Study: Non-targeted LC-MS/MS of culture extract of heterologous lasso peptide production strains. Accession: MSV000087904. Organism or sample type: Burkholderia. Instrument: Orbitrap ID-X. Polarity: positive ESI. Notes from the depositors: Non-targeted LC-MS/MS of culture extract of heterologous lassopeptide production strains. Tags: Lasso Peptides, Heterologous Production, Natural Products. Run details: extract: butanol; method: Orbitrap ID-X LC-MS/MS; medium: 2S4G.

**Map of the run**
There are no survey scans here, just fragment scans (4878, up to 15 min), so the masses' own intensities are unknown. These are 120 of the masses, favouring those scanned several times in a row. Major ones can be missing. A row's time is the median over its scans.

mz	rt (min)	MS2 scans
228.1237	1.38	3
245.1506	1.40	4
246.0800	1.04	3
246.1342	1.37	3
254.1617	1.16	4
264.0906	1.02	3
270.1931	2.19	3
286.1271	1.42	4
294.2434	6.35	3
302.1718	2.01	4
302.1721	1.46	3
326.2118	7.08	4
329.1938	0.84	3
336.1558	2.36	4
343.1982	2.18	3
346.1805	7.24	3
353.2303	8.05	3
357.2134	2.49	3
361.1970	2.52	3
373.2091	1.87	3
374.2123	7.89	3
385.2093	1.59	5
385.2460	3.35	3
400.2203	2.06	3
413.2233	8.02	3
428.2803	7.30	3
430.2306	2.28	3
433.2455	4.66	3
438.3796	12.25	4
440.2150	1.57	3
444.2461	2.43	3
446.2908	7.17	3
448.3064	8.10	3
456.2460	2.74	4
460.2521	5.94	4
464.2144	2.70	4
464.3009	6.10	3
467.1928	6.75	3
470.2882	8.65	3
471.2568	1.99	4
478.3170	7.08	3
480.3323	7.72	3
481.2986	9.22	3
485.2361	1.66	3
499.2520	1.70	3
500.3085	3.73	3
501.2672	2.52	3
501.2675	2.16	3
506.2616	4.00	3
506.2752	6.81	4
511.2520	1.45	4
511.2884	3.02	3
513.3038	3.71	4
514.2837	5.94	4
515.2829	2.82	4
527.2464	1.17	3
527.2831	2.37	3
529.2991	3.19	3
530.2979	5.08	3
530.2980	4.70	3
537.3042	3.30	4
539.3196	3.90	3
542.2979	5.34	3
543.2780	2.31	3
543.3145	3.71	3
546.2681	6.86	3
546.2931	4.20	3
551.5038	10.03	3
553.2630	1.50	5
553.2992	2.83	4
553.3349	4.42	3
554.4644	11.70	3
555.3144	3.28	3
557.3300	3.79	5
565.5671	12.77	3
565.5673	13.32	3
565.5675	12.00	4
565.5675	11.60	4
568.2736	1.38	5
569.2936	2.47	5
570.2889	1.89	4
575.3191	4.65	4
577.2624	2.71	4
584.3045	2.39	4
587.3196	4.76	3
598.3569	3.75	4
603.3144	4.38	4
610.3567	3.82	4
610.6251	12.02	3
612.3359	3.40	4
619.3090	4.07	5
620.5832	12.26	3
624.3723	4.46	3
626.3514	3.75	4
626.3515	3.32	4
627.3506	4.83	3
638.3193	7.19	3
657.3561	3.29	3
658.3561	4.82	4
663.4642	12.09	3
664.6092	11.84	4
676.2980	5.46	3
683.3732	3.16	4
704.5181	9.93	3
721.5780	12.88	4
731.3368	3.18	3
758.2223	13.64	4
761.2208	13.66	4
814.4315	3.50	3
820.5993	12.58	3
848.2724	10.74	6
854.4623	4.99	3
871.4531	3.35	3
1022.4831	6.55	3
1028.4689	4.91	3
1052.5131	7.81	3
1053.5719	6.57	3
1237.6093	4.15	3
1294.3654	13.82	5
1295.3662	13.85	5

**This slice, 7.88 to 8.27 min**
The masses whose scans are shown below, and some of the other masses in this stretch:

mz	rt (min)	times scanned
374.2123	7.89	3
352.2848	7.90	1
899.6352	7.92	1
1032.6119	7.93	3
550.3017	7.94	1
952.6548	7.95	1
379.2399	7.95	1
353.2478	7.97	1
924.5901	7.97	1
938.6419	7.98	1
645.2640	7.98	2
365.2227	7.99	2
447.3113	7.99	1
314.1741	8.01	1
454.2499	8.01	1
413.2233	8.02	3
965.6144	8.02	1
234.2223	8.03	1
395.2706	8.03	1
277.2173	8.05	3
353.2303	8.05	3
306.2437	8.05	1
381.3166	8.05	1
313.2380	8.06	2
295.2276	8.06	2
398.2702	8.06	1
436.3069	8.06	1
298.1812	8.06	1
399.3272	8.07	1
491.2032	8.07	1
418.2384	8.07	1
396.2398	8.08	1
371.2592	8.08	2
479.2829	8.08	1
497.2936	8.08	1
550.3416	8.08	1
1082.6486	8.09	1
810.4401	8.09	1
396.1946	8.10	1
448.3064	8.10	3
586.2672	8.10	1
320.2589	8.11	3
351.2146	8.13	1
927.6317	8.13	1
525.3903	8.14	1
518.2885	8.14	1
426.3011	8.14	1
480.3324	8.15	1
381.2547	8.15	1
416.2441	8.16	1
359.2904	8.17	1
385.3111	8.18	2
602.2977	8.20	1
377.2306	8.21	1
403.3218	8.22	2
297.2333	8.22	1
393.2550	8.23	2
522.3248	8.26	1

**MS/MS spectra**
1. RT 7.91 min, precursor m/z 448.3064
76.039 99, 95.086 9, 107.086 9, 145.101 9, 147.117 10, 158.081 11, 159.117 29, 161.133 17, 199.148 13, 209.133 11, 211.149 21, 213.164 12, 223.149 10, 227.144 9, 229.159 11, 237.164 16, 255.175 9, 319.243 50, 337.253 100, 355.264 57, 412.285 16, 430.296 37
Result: Ion C26H42NO5+, likely [M+H]+ of C26H41NO5; structure open.
Ranked candidates for C26H41NO5 [M+H]+: 18% 7-oxo-glycolithocholate, CC(CCC(=O)NCC(=O)O)C1CCC2C3C(=O)CC4CC(O)CCC4(C)C3CCC12C; 3% CC(CCC(=O)NCC(=O)O)C1CCC2C3CC(=O)C4CC(O)CCC4(C)C3CCC12C (in silico); 79% not listed
Annotated peaks: 430.296 C26H40NO4+; 412.285 C26H38NO3+; 355.264 C24H35O2+; 337.253 C24H33O+; 319.243 C24H31+; 255.175 C18H23O+; 237.164 C18H21+; 229.159 C16H21O+; 227.144 C16H19O+; 223.149 C17H19+; 213.164 C16H21+; 211.149 C16H19+; 209.133 C16H17+; 199.148 C15H19+; 161.133 C12H17+; 159.117 C12H15+; 158.081 C7H12NO3+; 147.117 C11H15+; 145.101 C11H13+; 107.086 C8H11+; 95.086 C7H11+; 76.039 C2H6NO2+

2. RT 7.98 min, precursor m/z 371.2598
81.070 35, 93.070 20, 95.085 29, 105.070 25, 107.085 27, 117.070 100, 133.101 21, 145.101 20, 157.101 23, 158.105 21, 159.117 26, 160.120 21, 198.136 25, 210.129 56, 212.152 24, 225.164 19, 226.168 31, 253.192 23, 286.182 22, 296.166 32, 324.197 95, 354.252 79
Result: Ion formula probably C24H35O3+. A better scan would help confirm this.
Annotated peaks: 225.164 C17H21+; 159.117 C12H15+; 157.101 C12H13+; 145.101 C11H13+; 133.101 C10H13+; 117.070 C9H9+; 107.085 C8H11+; 105.070 C8H9+; 95.085 C7H11+; 93.070 C7H9+; 81.070 C6H9+

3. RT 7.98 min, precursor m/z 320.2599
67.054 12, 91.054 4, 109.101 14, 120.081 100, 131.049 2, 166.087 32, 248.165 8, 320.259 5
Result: Ion formula probably C20H34NO2+.
Annotated peaks: 320.259 C20H34NO2+ precursor; 248.165 C15H22NO2+; 166.087 C9H12NO2+; 120.081 C8H10N+; 109.101 C8H13+; 91.054 C7H7+; 67.054 C5H7+

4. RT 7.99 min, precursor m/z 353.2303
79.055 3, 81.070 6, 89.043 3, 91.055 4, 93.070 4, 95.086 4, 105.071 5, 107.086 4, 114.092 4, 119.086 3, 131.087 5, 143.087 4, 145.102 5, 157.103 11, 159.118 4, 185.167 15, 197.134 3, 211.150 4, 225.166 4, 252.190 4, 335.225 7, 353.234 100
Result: Fragments with one fitting formula: 107.086 C8H11+, 105.071 C8H9+, 95.086 C7H11+, 93.070 C7H9+, 91.055 C7H7+, 81.070 C6H9+, 79.055 C6H7+.

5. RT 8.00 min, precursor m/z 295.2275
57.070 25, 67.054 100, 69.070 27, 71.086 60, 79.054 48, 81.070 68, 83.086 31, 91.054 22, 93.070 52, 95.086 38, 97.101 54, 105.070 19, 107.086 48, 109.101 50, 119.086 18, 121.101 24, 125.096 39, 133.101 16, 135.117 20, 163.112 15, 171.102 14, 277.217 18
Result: Composition C18H31O3+; not identified further.
Annotated peaks: 277.217 C18H29O2+; 171.102 C9H15O3+; 163.112 C11H15O+; 135.117 C10H15+; 133.101 C10H13+; 125.096 C8H13O+; 121.101 C9H13+; 119.086 C9H11+; 109.101 C8H13+; 107.086 C8H11+; 105.070 C8H9+; 97.101 C7H13+; 95.086 C7H11+; 93.070 C7H9+; 91.054 C7H7+; 83.086 C6H11+; 81.070 C6H9+; 79.054 C6H7+; 71.086 C5H11+; 69.070 C5H9+; 67.054 C5H7+; 57.070 C4H9+

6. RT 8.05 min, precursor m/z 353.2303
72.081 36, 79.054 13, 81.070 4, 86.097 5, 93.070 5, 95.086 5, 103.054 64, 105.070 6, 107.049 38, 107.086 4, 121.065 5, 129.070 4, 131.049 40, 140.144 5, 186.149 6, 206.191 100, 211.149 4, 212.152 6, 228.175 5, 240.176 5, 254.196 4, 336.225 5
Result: Fragments with one fitting formula: 140.144 C9H18N+, 107.049 C7H7O+, 105.070 C8H9+, 103.054 C8H7+, 95.086 C7H11+, 79.054 C6H7+, 72.081 C4H10N+.

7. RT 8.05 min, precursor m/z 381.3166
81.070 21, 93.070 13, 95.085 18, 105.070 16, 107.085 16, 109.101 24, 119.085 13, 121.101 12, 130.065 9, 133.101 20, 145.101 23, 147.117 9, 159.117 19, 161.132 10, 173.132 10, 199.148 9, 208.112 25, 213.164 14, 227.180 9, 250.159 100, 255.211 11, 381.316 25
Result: Composition C27H41O+; not identified further.
Annotated peaks: 381.316 C27H41O+ precursor; 255.211 C19H27+; 227.180 C17H23+; 213.164 C16H21+; 199.148 C15H19+; 173.132 C13H17+; 161.132 C12H17+; 159.117 C12H15+; 147.117 C11H15+; 145.101 C11H13+; 133.101 C10H13+; 121.101 C9H13+; 119.085 C9H11+; 109.101 C8H13+; 107.085 C8H11+; 105.070 C8H9+; 95.085 C7H11+; 93.070 C7H9+; 81.070 C6H9+

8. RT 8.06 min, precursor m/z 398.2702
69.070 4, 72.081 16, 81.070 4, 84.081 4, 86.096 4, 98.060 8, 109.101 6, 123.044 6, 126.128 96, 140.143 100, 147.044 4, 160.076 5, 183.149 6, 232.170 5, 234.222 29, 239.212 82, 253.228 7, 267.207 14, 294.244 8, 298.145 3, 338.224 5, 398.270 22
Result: Fragments with one fitting formula: 140.143 C9H18N+, 126.128 C8H16N+, 109.101 C8H13+, 72.081 C4H10N+.

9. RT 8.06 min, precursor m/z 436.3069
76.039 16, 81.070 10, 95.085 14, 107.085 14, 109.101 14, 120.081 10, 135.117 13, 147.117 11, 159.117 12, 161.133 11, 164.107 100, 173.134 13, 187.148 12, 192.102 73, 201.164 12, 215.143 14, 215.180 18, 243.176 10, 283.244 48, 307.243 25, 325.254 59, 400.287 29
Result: Ion C25H42NO5+, likely [M+H]+ of C25H41NO5; structure open.
Annotated peaks: 325.254 C23H33O+; 307.243 C23H31+; 215.180 C16H23+; 215.143 C15H19O+; 201.164 C15H21+; 192.102 C11H14NO2+; 187.148 C14H19+; 164.107 C10H14NO+; 161.133 C12H17+; 159.117 C12H15+; 147.117 C11H15+; 135.117 C10H15+; 120.081 C8H10N+; 109.101 C8H13+; 107.085 C8H11+; 95.085 C7H11+; 81.070 C6H9+; 76.039 C2H6NO2+

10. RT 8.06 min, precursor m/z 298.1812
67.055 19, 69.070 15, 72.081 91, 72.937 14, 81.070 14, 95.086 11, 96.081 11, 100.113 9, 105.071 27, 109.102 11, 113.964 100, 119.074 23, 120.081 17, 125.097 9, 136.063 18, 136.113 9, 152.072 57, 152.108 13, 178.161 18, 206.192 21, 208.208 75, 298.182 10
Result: Fragments with one fitting formula: 136.113 C9H14N+, 125.097 C8H13O+, 120.081 C8H10N+, 109.102 C8H13+, 105.071 C8H9+, 100.113 C6H14N+, 96.081 C6H10N+, 81.070 C6H9+, 72.081 C4H10N+, 69.070 C5H9+, 67.055 C5H7+.

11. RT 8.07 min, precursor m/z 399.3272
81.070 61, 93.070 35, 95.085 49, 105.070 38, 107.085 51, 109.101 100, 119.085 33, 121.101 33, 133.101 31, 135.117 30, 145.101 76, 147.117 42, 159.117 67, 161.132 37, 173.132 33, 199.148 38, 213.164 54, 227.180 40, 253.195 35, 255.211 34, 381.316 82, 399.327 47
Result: Composition C27H43O2+; not identified further.
Annotated peaks: 399.327 C27H43O2+ precursor; 381.316 C27H41O+; 255.211 C19H27+; 253.195 C19H25+; 227.180 C17H23+; 213.164 C16H21+; 199.148 C15H19+; 173.132 C13H17+; 161.132 C12H17+; 159.117 C12H15+; 147.117 C11H15+; 145.101 C11H13+; 135.117 C10H15+; 133.101 C10H13+; 121.101 C9H13+; 119.085 C9H11+; 109.101 C8H13+; 107.085 C8H11+; 105.070 C8H9+; 95.085 C7H11+; 93.070 C7H9+; 81.070 C6H9+

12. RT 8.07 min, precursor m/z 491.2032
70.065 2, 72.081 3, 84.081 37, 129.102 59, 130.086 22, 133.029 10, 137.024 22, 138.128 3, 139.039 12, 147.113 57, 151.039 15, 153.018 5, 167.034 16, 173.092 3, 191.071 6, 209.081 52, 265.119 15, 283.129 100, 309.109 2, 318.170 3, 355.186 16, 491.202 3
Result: Fragments with one fitting formula: 147.113 C6H15N2O2+, 139.039 C7H7O3+, 130.086 C6H12NO2+, 129.102 C6H13N2O+, 84.081 C5H10N+. Ranked ion formulas (unconfirmed): C24H31N2O9+, score 0.50.

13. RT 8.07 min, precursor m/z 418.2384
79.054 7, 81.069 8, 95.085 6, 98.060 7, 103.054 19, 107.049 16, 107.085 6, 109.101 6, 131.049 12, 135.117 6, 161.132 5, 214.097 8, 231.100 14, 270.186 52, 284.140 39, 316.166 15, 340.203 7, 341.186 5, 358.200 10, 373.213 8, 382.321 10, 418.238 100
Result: Fragments with one fitting formula: 135.117 C10H15+, 109.101 C8H13+, 107.085 C8H11+, 103.054 C8H7+, 95.085 C7H11+, 81.069 C6H9+, 79.054 C6H7+.

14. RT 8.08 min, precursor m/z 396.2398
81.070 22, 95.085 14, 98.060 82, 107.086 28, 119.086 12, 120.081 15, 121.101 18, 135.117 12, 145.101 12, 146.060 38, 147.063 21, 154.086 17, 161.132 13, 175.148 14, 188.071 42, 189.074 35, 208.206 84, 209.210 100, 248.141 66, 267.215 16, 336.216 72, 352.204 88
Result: Fragments with one fitting formula: 161.132 C12H17+, 154.086 C8H12NO2+, 145.101 C11H13+, 135.117 C10H15+, 121.101 C9H13+, 120.081 C8H10N+, 119.086 C9H11+, 107.086 C8H11+, 98.060 C5H8NO+, 95.085 C7H11+, 81.070 C6H9+.

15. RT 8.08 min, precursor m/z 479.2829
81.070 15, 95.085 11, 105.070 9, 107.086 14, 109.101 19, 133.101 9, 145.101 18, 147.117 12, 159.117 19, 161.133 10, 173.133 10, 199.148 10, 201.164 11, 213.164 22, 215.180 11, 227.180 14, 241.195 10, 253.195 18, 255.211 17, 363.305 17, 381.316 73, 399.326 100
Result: Composition C27H43O5S+; not identified further.
Annotated peaks: 399.326 C27H43O2+; 381.316 C27H41O+; 255.211 C19H27+; 253.195 C19H25+; 241.195 C18H25+; 227.180 C17H23+; 215.180 C16H23+; 213.164 C16H21+; 201.164 C15H21+; 199.148 C15H19+; 173.133 C13H17+; 161.133 C12H17+; 159.117 C12H15+; 147.117 C11H15+; 145.101 C11H13+; 133.101 C10H13+; 109.101 C8H13+; 107.086 C8H11+; 105.070 C8H9+; 95.085 C7H11+; 81.070 C6H9+

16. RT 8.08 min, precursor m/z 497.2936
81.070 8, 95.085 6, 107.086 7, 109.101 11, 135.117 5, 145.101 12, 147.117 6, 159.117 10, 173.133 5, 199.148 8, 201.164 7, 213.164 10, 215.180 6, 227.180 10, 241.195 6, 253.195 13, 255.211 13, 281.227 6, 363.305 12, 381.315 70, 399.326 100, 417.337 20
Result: Composition C27H45O6S+; not identified further. Likely class: Steroids and steroid derivatives.
Annotated peaks: 417.337 C27H45O3+; 399.326 C27H43O2+; 281.227 C21H29+; 255.211 C19H27+; 253.195 C19H25+; 241.195 C18H25+; 227.180 C17H23+; 215.180 C16H23+; 213.164 C16H21+; 201.164 C15H21+; 199.148 C15H19+; 173.133 C13H17+; 159.117 C12H15+; 147.117 C11H15+; 145.101 C11H13+; 135.117 C10H15+; 109.101 C8H13+; 107.086 C8H11+; 95.085 C7H11+; 81.070 C6H9+

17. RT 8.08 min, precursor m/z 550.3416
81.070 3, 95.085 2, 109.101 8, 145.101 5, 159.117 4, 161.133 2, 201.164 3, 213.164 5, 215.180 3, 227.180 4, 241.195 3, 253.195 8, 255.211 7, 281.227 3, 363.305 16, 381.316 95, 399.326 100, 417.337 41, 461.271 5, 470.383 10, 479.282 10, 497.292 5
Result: Ion C27H52NO8S+, likely [M+NH4]+ of C27H48O8S; structure open.

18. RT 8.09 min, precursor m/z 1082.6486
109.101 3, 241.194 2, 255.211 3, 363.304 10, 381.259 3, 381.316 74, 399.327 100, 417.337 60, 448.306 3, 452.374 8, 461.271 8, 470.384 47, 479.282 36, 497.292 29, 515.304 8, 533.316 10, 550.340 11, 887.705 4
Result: Elutes with scan 17, and together they fit one molecule, C27H48O8S, as [M+NH4]+ there and [2M+NH4]+ here. That would make the ion C54H100NO16S2+.
Annotated peaks: 515.304 C27H47O7S+; 452.374 C27H50NO4+; 417.337 C27H45O3+; 399.327 C27H43O2+; 381.316 C27H41O+; 363.304 C27H39+

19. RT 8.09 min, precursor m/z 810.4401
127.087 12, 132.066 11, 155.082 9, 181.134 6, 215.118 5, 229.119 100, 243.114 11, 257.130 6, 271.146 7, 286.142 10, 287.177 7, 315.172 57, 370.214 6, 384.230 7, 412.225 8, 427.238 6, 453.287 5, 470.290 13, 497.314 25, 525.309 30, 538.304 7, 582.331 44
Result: Fragments with one fitting formula: 155.082 C7H11N2O2+, 132.066 C5H10NO3+, 127.087 C6H11N2O+.

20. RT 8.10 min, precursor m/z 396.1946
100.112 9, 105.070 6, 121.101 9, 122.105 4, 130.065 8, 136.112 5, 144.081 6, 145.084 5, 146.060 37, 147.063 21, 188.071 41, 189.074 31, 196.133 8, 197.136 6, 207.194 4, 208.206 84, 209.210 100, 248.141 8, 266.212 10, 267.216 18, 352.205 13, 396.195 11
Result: Composition C25H27NNaO2+; not identified further. Another ion of the same compound would help confirm this.

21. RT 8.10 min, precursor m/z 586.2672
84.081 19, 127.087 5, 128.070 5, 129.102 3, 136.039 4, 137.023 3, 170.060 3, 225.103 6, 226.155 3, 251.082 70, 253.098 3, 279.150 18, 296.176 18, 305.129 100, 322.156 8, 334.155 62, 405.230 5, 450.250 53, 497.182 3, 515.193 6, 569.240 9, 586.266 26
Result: Ion C32H36N5O6+, likely [M+H]+ of C32H35N5O6; structure open.
Annotated peaks: 586.266 C32H36N5O6+ precursor; 569.240 C32H33N4O6+; 515.193 C28H27N4O6+; 450.250 C25H32N5O3+; 334.155 C20H20N3O2+; 322.156 C19H20N3O2+; 305.129 C19H17N2O2+; 296.176 C18H22N3O+; 279.150 C18H19N2O+; 251.082 C15H11N2O2+; 225.103 C14H13N2O+; 128.070 C6H10NO2+; 127.087 C6H11N2O+; 84.081 C5H10N+

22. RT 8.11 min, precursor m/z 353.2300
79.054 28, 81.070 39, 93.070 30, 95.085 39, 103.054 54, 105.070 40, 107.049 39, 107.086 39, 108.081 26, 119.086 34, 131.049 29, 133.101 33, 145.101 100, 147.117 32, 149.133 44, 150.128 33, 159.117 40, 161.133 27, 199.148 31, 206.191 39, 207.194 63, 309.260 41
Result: Fragments with one fitting formula: 161.133 C12H17+, 159.117 C12H15+, 150.128 C10H16N+, 149.133 C11H17+, 147.117 C11H15+, 145.101 C11H13+, 133.101 C10H13+, 119.086 C9H11+, 108.081 C7H10N+, 107.086 C8H11+, 107.049 C7H7O+, 105.070 C8H9+, 103.054 C8H7+, 95.085 C7H11+, 93.070 C7H9+, 81.070 C6H9+, 79.054 C6H7+.

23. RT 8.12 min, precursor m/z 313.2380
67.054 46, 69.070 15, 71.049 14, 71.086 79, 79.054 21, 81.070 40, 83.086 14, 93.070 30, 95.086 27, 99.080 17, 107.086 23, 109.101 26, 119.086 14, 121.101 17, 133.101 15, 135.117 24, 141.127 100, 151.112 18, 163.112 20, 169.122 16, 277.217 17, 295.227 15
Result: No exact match. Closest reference: FA 18:3;O ([M+H]+ 295.2268), shifted by +18.0106 (+H2O). Ion formula C18H33O4+. Suggests water added: a hydrated form, or a less dehydrated ion of the same compound. The link is tentative.
Annotated peaks: 295.227 C18H31O3+; 277.217 C18H29O2+; 169.122 C10H17O2+; 163.112 C11H15O+; 151.112 C10H15O+; 141.127 C9H17O+; 135.117 C10H15+; 133.101 C10H13+; 121.101 C9H13+; 119.086 C9H11+; 109.101 C8H13+; 107.086 C8H11+; 99.080 C6H11O+; 95.086 C7H11+; 93.070 C7H9+; 83.086 C6H11+; 81.070 C6H9+; 79.054 C6H7+; 71.086 C5H11+; 71.049 C4H7O+; 69.070 C5H9+; 67.054 C5H7+

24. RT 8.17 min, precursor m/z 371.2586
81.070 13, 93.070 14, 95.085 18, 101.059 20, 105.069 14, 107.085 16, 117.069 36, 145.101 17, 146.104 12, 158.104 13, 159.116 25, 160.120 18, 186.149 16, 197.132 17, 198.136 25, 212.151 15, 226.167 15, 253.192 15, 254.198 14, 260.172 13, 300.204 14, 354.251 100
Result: Ion formula probably C24H35O3+. Some main peaks are unassigned, so the spectrum may be mixed.

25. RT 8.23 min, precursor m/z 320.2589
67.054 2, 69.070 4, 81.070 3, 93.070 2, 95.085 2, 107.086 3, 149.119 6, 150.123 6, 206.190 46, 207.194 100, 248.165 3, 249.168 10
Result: Composition C20H34NO2+; not identified further. Some main peaks are unassigned, so the spectrum may be mixed.

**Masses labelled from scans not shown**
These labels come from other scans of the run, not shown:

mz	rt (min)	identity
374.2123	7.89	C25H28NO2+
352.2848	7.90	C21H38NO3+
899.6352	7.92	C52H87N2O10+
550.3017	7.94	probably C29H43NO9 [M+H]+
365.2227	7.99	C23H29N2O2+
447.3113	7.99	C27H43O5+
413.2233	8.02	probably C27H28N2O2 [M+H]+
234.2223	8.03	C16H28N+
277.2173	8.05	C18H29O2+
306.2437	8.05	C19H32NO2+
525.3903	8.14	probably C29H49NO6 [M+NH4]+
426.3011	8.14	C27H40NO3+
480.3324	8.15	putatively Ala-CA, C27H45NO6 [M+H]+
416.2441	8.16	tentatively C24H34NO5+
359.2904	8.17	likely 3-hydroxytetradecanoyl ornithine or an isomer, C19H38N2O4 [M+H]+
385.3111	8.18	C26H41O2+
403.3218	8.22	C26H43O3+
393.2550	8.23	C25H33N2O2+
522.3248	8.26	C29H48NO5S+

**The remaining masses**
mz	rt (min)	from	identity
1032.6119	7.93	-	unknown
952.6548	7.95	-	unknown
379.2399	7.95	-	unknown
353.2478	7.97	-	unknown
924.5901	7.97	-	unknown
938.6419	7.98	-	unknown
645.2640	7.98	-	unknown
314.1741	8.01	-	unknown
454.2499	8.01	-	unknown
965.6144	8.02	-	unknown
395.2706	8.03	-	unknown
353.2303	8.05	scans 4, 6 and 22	unknown
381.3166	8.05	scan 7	C27H41O+
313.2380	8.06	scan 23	C18H33O4+
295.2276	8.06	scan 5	C18H31O3+
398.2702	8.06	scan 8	unknown
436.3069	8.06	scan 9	probably C25H41NO5 [M+H]+
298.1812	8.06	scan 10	unknown
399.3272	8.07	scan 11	C27H43O2+
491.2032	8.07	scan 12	unknown
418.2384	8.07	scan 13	unknown
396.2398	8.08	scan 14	unknown
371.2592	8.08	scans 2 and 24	tentatively C24H35O3+
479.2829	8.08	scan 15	C27H43O5S+
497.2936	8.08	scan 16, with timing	probably [M+H-2H2O]+ of the molecule that gives 550.3416 (C27H48O8S)
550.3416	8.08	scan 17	probably C27H48O8S [M+NH4]+
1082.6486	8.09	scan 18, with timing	probably [2M+NH4]+ of the molecule that gives 550.3416 (C27H48O8S)
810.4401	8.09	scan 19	unknown
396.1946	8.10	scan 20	probably C25H27NNaO2+
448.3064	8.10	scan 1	probably C26H41NO5 [M+H]+
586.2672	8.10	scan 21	probably C32H35N5O6 [M+H]+
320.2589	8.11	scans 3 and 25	tentatively C20H34NO2+
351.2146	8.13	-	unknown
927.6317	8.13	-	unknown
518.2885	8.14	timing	probably [M+K]+ of the molecule that gives 480.3324 (putatively Ala-CA)
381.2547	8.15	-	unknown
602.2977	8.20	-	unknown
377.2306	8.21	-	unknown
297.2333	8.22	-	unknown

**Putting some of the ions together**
- At 8.08 min, 3 masses probably come from one molecule, C27H48O8S: 550.3416 [M+NH4]+, 497.2936 [M+H-2H2O]+ and 1082.6486 [2M+NH4]+.
- At 8.15 min, 2 masses probably come from one molecule, putatively Ala-CA (C27H45NO6): 480.3324 [M+H]+ and 518.2885 [M+K]+.